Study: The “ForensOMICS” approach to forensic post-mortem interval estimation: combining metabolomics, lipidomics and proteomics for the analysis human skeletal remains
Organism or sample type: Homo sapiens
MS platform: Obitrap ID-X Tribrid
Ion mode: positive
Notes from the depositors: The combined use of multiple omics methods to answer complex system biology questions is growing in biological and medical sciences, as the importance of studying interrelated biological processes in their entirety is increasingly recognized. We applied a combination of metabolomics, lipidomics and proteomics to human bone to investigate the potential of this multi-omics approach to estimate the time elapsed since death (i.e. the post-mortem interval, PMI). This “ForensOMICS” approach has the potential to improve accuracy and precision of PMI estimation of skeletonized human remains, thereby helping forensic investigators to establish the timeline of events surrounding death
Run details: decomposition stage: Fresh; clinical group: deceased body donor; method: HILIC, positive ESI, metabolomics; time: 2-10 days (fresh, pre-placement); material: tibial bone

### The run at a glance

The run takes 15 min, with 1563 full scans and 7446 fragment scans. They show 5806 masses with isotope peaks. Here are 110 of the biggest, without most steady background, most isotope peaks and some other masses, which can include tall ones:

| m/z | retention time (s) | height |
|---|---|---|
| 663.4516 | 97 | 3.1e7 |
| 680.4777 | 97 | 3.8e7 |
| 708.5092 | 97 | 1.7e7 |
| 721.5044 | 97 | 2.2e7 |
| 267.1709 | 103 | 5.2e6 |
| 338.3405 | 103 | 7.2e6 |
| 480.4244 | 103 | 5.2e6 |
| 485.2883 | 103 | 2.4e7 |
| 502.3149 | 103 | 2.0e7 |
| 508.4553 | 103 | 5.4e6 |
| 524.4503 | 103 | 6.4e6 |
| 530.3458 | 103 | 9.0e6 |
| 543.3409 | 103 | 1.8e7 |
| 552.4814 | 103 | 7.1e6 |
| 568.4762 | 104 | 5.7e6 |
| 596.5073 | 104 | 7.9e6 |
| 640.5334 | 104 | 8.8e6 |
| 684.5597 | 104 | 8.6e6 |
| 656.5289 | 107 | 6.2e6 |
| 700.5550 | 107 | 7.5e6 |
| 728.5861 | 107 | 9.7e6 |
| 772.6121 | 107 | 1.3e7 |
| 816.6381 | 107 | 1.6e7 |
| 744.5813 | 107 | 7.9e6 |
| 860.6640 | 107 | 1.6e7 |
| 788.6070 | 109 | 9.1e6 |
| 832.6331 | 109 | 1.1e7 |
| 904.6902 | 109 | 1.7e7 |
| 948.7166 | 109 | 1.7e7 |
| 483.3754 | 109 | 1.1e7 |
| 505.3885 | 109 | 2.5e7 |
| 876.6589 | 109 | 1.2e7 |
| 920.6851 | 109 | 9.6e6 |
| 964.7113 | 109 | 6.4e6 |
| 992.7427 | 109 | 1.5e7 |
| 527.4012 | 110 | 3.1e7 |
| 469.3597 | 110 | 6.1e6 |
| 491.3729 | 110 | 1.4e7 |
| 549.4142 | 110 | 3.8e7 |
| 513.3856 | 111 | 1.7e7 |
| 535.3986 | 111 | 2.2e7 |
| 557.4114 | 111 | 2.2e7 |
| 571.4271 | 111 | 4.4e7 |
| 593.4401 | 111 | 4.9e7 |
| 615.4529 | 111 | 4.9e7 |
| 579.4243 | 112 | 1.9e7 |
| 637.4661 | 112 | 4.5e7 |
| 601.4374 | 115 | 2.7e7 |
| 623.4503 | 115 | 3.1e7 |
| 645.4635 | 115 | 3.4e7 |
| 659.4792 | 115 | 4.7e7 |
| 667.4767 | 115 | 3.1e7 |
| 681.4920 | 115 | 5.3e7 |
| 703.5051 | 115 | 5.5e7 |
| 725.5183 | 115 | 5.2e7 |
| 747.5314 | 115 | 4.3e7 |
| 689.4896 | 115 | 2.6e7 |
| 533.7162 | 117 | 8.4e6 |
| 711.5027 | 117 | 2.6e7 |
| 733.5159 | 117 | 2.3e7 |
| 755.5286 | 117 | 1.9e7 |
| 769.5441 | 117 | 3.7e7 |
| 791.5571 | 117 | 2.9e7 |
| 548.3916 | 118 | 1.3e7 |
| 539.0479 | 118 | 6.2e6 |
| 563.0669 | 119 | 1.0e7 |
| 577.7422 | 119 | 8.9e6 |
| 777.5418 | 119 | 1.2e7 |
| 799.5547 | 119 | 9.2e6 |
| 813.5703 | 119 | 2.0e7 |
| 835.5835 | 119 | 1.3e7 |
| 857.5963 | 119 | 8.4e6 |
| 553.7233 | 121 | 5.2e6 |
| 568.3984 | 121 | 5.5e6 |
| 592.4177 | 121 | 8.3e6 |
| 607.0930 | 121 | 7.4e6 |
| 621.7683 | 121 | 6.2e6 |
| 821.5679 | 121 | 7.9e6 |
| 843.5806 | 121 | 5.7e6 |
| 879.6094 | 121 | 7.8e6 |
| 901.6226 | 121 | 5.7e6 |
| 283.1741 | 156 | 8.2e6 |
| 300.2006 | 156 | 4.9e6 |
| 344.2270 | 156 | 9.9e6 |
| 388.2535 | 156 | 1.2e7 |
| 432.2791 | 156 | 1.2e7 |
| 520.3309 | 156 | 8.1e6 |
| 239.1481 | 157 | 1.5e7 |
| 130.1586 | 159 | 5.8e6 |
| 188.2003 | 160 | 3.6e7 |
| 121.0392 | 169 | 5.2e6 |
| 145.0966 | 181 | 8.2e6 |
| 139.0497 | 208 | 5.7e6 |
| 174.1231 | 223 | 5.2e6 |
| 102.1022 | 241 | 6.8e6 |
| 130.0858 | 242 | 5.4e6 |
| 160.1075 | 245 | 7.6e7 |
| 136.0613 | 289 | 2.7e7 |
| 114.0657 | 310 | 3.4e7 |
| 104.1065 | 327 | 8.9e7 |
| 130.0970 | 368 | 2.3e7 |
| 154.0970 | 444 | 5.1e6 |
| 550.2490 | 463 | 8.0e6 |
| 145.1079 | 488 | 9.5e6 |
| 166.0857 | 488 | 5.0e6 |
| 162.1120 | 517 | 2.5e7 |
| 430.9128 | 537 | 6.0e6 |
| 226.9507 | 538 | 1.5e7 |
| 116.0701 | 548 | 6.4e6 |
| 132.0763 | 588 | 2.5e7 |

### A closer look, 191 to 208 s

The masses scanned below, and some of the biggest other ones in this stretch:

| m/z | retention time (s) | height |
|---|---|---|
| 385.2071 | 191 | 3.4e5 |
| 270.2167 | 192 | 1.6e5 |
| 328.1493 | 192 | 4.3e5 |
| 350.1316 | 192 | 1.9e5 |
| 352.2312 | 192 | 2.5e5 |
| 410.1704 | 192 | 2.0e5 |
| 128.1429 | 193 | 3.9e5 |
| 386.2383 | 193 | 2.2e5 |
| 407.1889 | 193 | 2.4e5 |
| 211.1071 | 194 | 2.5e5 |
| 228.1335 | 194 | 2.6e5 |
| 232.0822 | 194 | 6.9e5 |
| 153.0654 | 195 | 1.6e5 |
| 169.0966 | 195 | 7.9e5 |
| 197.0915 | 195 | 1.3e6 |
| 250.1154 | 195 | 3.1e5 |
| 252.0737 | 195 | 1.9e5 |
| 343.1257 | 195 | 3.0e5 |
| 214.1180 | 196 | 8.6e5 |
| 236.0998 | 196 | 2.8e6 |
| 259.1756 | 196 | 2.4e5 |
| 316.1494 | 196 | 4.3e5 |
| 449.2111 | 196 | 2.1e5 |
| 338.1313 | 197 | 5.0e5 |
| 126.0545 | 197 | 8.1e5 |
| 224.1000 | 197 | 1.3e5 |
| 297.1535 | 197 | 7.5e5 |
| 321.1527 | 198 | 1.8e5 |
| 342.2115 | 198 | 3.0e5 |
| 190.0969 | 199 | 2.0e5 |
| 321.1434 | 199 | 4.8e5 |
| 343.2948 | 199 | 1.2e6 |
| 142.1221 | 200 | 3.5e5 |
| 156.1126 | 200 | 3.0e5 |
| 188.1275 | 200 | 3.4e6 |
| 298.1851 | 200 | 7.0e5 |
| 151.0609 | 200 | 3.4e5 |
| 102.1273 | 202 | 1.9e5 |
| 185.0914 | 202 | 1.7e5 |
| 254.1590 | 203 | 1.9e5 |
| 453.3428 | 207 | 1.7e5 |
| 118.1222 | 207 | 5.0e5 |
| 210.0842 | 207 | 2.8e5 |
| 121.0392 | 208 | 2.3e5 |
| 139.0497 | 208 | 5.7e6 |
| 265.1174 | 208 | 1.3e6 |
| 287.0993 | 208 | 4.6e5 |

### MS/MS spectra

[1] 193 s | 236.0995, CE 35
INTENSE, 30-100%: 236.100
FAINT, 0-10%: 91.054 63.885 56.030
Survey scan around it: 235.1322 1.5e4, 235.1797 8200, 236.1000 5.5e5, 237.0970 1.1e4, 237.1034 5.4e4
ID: Ion formula probably C9H15N3NaO3+. This scan alone may not settle the call.

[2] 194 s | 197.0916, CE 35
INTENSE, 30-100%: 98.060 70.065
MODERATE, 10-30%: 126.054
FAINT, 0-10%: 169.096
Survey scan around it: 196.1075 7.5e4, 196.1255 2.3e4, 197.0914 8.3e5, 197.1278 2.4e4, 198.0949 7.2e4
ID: Composition C9H13N2O3+; not identified further.
Possible structures for C9H14N2O4 [M+H-H2O]+ (probability):
2-[[2-(2-oxopyrrolidin-1-yl)acetyl]amino]propanoic acid, CC(NC(=O)CN1CCCC1=O)C(=O)O (23%)
other (77%)

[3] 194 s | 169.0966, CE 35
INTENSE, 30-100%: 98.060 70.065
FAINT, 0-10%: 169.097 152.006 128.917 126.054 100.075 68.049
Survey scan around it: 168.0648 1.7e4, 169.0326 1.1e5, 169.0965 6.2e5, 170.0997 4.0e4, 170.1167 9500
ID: Composition C8H13N2O2+; not identified further.

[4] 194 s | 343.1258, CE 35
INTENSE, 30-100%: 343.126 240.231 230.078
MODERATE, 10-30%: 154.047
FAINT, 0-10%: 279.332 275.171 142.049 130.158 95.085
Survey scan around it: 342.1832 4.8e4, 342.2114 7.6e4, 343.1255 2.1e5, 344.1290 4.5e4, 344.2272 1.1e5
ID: Composition C16H20N2NaO5+; not identified further. Another ion of the same compound would help confirm this.

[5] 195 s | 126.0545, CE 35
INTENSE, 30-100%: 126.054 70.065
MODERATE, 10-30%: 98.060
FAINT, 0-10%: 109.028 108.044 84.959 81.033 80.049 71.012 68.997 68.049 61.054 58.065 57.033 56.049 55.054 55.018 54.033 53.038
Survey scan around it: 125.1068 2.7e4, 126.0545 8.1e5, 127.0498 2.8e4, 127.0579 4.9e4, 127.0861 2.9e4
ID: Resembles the [M+H]+ spectrum of 4-Methylcatechol (Cc1ccc(O)c(O)c1, m/z 125.0597); the precursor differs by +N -CH. Ion C6H8NO2+, neutral C6H7NO2. The formula is firmer than the structure.

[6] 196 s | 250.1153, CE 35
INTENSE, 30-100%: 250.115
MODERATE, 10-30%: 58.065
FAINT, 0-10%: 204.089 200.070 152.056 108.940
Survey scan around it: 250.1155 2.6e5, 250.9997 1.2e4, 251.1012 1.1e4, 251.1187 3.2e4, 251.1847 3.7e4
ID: Ion C10H17N3NaO3+, likely [M+Na]+ of C10H17N3O3; structure open. Another ion of the same compound would help confirm this.

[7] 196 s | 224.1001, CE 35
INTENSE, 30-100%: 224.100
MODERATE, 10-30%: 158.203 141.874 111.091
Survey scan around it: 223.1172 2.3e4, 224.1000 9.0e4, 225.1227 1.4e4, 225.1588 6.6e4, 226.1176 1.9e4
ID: Ion formula probably C8H15N3NaO3+. Another ion of the same compound would help confirm this.

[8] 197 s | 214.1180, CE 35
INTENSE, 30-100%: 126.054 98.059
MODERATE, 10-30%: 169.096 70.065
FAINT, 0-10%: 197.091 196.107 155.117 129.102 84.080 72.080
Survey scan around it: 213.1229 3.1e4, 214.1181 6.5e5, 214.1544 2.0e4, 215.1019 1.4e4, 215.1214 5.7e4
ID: Elutes with scan 1, and together they fit one molecule, C9H15N3O3, as [M+Na]+ there and [M+H]+ here. So this ion is probably C9H16N3O3+.
Possible structures for C9H15N3O3 [M+H]+ (probability):
CC(NC(=O)C1CCCN1C=O)C(N)=O (in silico) (13%)
2-[[2-(2-oxopyrrolidin-1-yl)acetyl]amino]propanamide, CC(NC(=O)CN1CCCC1=O)C(N)=O (8%)
other (79%)

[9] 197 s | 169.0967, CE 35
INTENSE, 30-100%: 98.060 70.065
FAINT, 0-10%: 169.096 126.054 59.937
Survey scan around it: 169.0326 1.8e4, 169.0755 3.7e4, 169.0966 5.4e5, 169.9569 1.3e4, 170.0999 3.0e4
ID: Comes out with scan 8, which has this ion among its fragments, so it may be a piece broken off in the ion source. From this scan alone: Composition C8H13N2O2+; not identified further.

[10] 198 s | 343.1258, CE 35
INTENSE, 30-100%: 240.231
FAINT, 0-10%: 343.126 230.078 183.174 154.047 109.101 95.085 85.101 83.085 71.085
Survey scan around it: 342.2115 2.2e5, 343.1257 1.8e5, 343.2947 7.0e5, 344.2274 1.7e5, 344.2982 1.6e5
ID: Composition C16H20N2NaO5+; not identified further. Another ion of the same compound would help confirm this. Some main peaks are unassigned, so the spectrum may be mixed. The spectrum may be mixed.

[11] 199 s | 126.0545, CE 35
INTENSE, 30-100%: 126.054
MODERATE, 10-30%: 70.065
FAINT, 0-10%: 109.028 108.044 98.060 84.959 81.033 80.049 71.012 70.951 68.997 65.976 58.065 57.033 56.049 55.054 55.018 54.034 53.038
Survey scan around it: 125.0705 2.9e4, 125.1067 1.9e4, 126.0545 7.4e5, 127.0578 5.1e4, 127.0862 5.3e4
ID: Composition C6H8NO2+; not identified further.

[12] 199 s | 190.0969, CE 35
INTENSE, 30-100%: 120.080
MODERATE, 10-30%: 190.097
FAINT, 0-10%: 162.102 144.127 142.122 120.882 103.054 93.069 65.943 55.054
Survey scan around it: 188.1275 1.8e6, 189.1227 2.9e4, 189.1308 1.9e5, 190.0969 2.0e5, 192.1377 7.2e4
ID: Assigned product ions: 120.080 C8H10N+, 103.054 C8H7+. Ion C10H12N3O+, likely [M+H]+ of C10H11N3O; structure open.
Possible structures for C10H11N3O [M+H]+ (probability):
2-amino-4-benzyl-1,4-dihydroimidazol-5-one, NC1=NC(Cc2ccccc2)C(=O)N1 (13%)
other (87%)

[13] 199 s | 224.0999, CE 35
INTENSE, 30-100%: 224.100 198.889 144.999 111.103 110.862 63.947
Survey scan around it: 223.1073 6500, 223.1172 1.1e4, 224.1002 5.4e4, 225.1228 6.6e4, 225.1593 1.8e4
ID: Composition C8H15N3NaO3+; not identified further. Another ion of the same compound would help confirm this. Some main peaks are unassigned, so the spectrum may be mixed.

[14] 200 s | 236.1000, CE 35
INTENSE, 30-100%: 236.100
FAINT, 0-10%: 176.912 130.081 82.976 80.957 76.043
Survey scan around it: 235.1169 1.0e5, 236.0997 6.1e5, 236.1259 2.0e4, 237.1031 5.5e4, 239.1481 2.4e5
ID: Elutes with scan 8, and the two masses fit one molecule, C9H15N3O3, as [M+H]+ there and [M+Na]+ here. So this ion is probably C9H15N3NaO3+.

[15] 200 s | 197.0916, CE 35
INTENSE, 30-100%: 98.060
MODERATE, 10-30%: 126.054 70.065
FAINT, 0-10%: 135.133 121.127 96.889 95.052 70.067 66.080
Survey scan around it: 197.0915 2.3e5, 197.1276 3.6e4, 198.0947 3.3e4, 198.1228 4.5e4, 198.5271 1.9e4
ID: Appears at about the same time as scan 8, and the two masses fit one molecule, C9H15N3O3, as [M+H]+ there and [M+H-NH3]+ here. So this ion is probably C9H13N2O3+.
Possible structures for C9H14N2O4 [M+H-H2O]+ (probability):
2-[[2-(2-oxopyrrolidin-1-yl)acetyl]amino]propanoic acid, CC(NC(=O)CN1CCCC1=O)C(=O)O (23%)
other (77%)

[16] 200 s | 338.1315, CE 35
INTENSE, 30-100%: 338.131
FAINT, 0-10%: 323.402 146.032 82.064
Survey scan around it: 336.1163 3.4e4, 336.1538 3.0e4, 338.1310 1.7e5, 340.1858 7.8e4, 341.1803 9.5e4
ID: Ion C13H21N3NaO6+, likely [M+Na]+ of C13H21N3O6; structure open. Another ion of the same compound would help confirm this.

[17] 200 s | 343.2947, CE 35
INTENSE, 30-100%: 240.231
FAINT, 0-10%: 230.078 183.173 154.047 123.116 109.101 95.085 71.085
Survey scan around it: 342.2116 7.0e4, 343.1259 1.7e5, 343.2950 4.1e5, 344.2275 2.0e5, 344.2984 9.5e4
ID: Composition C19H39N2O3+; not identified further.

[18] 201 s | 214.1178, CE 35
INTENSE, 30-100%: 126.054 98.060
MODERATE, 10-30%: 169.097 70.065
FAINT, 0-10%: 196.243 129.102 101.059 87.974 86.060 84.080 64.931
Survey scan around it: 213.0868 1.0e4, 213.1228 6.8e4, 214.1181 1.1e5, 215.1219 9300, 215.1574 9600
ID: Comes out with scan 1, and the two masses fit one molecule, C9H15N3O3, as [M+Na]+ there and [M+H]+ here. The ion is then C9H16N3O3+.
Possible structures for C9H15N3O3 [M+H]+ (probability):
CC(NC(=O)C1CCCN1C=O)C(N)=O (in silico) (13%)
2-[[2-(2-oxopyrrolidin-1-yl)acetyl]amino]propanamide, CC(NC(=O)CN1CCCC1=O)C(N)=O (8%)
other (79%)

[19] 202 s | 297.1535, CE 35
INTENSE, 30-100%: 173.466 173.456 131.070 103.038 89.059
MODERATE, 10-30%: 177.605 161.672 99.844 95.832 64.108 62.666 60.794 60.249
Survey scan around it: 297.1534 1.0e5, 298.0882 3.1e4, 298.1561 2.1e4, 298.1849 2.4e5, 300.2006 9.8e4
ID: Composition C12H25O8+; not identified further. Some main peaks are unassigned, so the spectrum may be mixed.

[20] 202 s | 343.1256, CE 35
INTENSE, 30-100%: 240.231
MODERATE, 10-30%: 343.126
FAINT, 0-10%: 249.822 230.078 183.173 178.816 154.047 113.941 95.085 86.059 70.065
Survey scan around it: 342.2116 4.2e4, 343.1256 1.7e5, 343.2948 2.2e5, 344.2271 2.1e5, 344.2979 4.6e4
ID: Composition C16H20N2NaO5+; not identified further. Another ion of the same compound would help confirm this. Some main peaks are unassigned, so the spectrum may be mixed. The spectrum may be mixed.

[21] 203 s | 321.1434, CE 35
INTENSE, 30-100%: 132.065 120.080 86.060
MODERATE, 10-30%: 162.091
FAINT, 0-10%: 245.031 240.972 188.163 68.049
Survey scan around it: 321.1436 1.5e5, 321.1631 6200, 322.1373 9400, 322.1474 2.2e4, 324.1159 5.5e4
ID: Fragment formulas: 132.065 C5H10NO3+, 120.080 C8H10N+. Ion C16H21N2O5+, likely [M+H]+ of C16H20N2O5; structure open.
Possible structures for C16H20N2O5 [M+H]+ (probability):
CC(=O)NC(Cc1ccccc1)C(=O)N1CC(O)CC1C(=O)O (in silico) (23%)
other (77%)

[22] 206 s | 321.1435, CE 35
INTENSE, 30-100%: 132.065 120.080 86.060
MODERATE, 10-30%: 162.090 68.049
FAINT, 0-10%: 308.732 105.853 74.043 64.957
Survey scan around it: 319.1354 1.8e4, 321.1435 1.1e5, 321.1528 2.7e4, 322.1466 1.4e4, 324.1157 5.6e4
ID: Assigned ions: 132.065 C5H10NO3+, 120.080 C8H10N+, 86.060 C4H8NO+. Ion C16H21N2O5+, likely [M+H]+ of C16H20N2O5; structure open.
Possible structures for C16H20N2O5 [M+H]+ (probability):
CC(=O)NC(Cc1ccccc1)C(=O)N1CC(O)CC1C(=O)O (in silico) (23%)
other (77%)

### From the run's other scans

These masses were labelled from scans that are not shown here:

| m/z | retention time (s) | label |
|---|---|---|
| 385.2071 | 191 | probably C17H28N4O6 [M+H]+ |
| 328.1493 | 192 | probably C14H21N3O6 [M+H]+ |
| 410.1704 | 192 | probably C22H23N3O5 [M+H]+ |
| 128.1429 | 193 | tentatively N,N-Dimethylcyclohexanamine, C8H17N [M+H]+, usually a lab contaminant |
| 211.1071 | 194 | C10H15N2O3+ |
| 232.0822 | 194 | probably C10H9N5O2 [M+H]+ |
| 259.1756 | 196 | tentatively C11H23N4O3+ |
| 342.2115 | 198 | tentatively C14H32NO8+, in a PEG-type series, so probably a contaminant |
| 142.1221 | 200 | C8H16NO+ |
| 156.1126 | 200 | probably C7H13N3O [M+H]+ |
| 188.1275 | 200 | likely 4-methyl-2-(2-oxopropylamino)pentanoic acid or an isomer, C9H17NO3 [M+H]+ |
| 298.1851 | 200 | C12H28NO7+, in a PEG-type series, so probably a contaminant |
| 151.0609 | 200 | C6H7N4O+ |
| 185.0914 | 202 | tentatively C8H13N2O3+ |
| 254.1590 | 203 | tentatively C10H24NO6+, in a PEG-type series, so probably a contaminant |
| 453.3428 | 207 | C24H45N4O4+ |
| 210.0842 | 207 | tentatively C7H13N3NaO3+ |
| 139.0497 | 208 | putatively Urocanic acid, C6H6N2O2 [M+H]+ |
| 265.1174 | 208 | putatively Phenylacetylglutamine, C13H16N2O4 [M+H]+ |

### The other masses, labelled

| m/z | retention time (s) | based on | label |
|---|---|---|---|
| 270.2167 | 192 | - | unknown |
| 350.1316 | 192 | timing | probably [M+Na]+ of the molecule that gives 328.1493 (C14H21N3O6) |
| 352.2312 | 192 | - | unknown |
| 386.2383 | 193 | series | likely a PEG-type polymer or detergent, one of a series with steps of C2H4O |
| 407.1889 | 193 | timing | probably [M+Na]+ of the molecule that gives 385.2071 (C17H28N4O6) |
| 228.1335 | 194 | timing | probably [M+H]+ of the molecule that gives 250.1154 (C10H17N3O3) |
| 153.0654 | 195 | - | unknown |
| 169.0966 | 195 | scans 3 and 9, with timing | C8H13N2O2+, probably an in-source fragment of the molecule that gives 214.1180 (C9H15N3O3) |
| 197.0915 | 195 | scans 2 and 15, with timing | probably [M+H-NH3]+ of the molecule that gives 214.1180 (C9H15N3O3) |
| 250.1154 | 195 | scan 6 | probably C10H17N3O3 [M+Na]+ |
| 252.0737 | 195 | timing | probably [M+K]+ of the molecule that gives 214.1180 (C9H15N3O3) |
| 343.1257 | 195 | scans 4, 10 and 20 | probably C16H20N2NaO5+ |
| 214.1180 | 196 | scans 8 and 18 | probably C9H15N3O3 [M+H]+ |
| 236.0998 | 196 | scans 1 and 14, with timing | probably [M+Na]+ of the molecule that gives 214.1180 (C9H15N3O3) |
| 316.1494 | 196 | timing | probably [M+H]+ of the molecule that gives 338.1313 (C13H21N3O6) |
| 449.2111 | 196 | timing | probably [2M+Na]+ of the molecule that gives 214.1180 (C9H15N3O3) |
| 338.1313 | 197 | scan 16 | probably C13H21N3O6 [M+Na]+ |
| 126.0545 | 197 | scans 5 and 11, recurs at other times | probably C6H7NO2 [M+H]+ (perhaps background, or a peak's tail) |
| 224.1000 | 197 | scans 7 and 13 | tentatively C8H15N3NaO3+ |
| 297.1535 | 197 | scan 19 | probably C12H25O8+ (the spectrum may be mixed) |
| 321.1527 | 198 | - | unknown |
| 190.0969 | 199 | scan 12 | probably C10H11N3O [M+H]+ |
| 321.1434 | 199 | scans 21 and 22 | probably C16H20N2O5 [M+H]+ |
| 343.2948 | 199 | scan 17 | C19H39N2O3+ |
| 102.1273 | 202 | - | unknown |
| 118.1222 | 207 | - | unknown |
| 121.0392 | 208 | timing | probably [M+H-H2O]+ of the molecule that gives 139.0497 (putatively Urocanic acid) |
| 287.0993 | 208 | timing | probably [M+Na]+ of the molecule that gives 265.1174 (putatively Phenylacetylglutamine) |

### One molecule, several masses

- At 191 s, 2 masses probably come from one molecule, C17H28N4O6: 385.2071 [M+H]+ and 407.1889 [M+Na]+.
- At 192 s, 2 masses probably come from one molecule, C14H21N3O6: 328.1493 [M+H]+ and 350.1316 [M+Na]+.
- At 195 s, 2 masses probably come from one molecule, C10H17N3O3: 250.1154 [M+Na]+ and 228.1335 [M+H]+.
- At 196 s, 6 masses probably come from one molecule, C9H15N3O3: 214.1180 [M+H]+, 236.0998 [M+Na]+, 252.0737 [M+K]+, 449.2111 [2M+Na]+, 197.0915 [M+H-NH3]+ and 169.0966 fragment.
- At 197 s, 2 masses probably come from one molecule, C13H21N3O6: 338.1313 [M+Na]+ and 316.1494 [M+H]+.
- At 208 s, 2 masses probably come from one molecule, putatively Urocanic acid (C6H6N2O2): 139.0497 [M+H]+ and 121.0392 [M+H-H2O]+.
- At 208 s, 2 masses probably come from one molecule, putatively Phenylacetylglutamine (C13H16N2O4): 265.1174 [M+H]+ and 287.0993 [M+Na]+.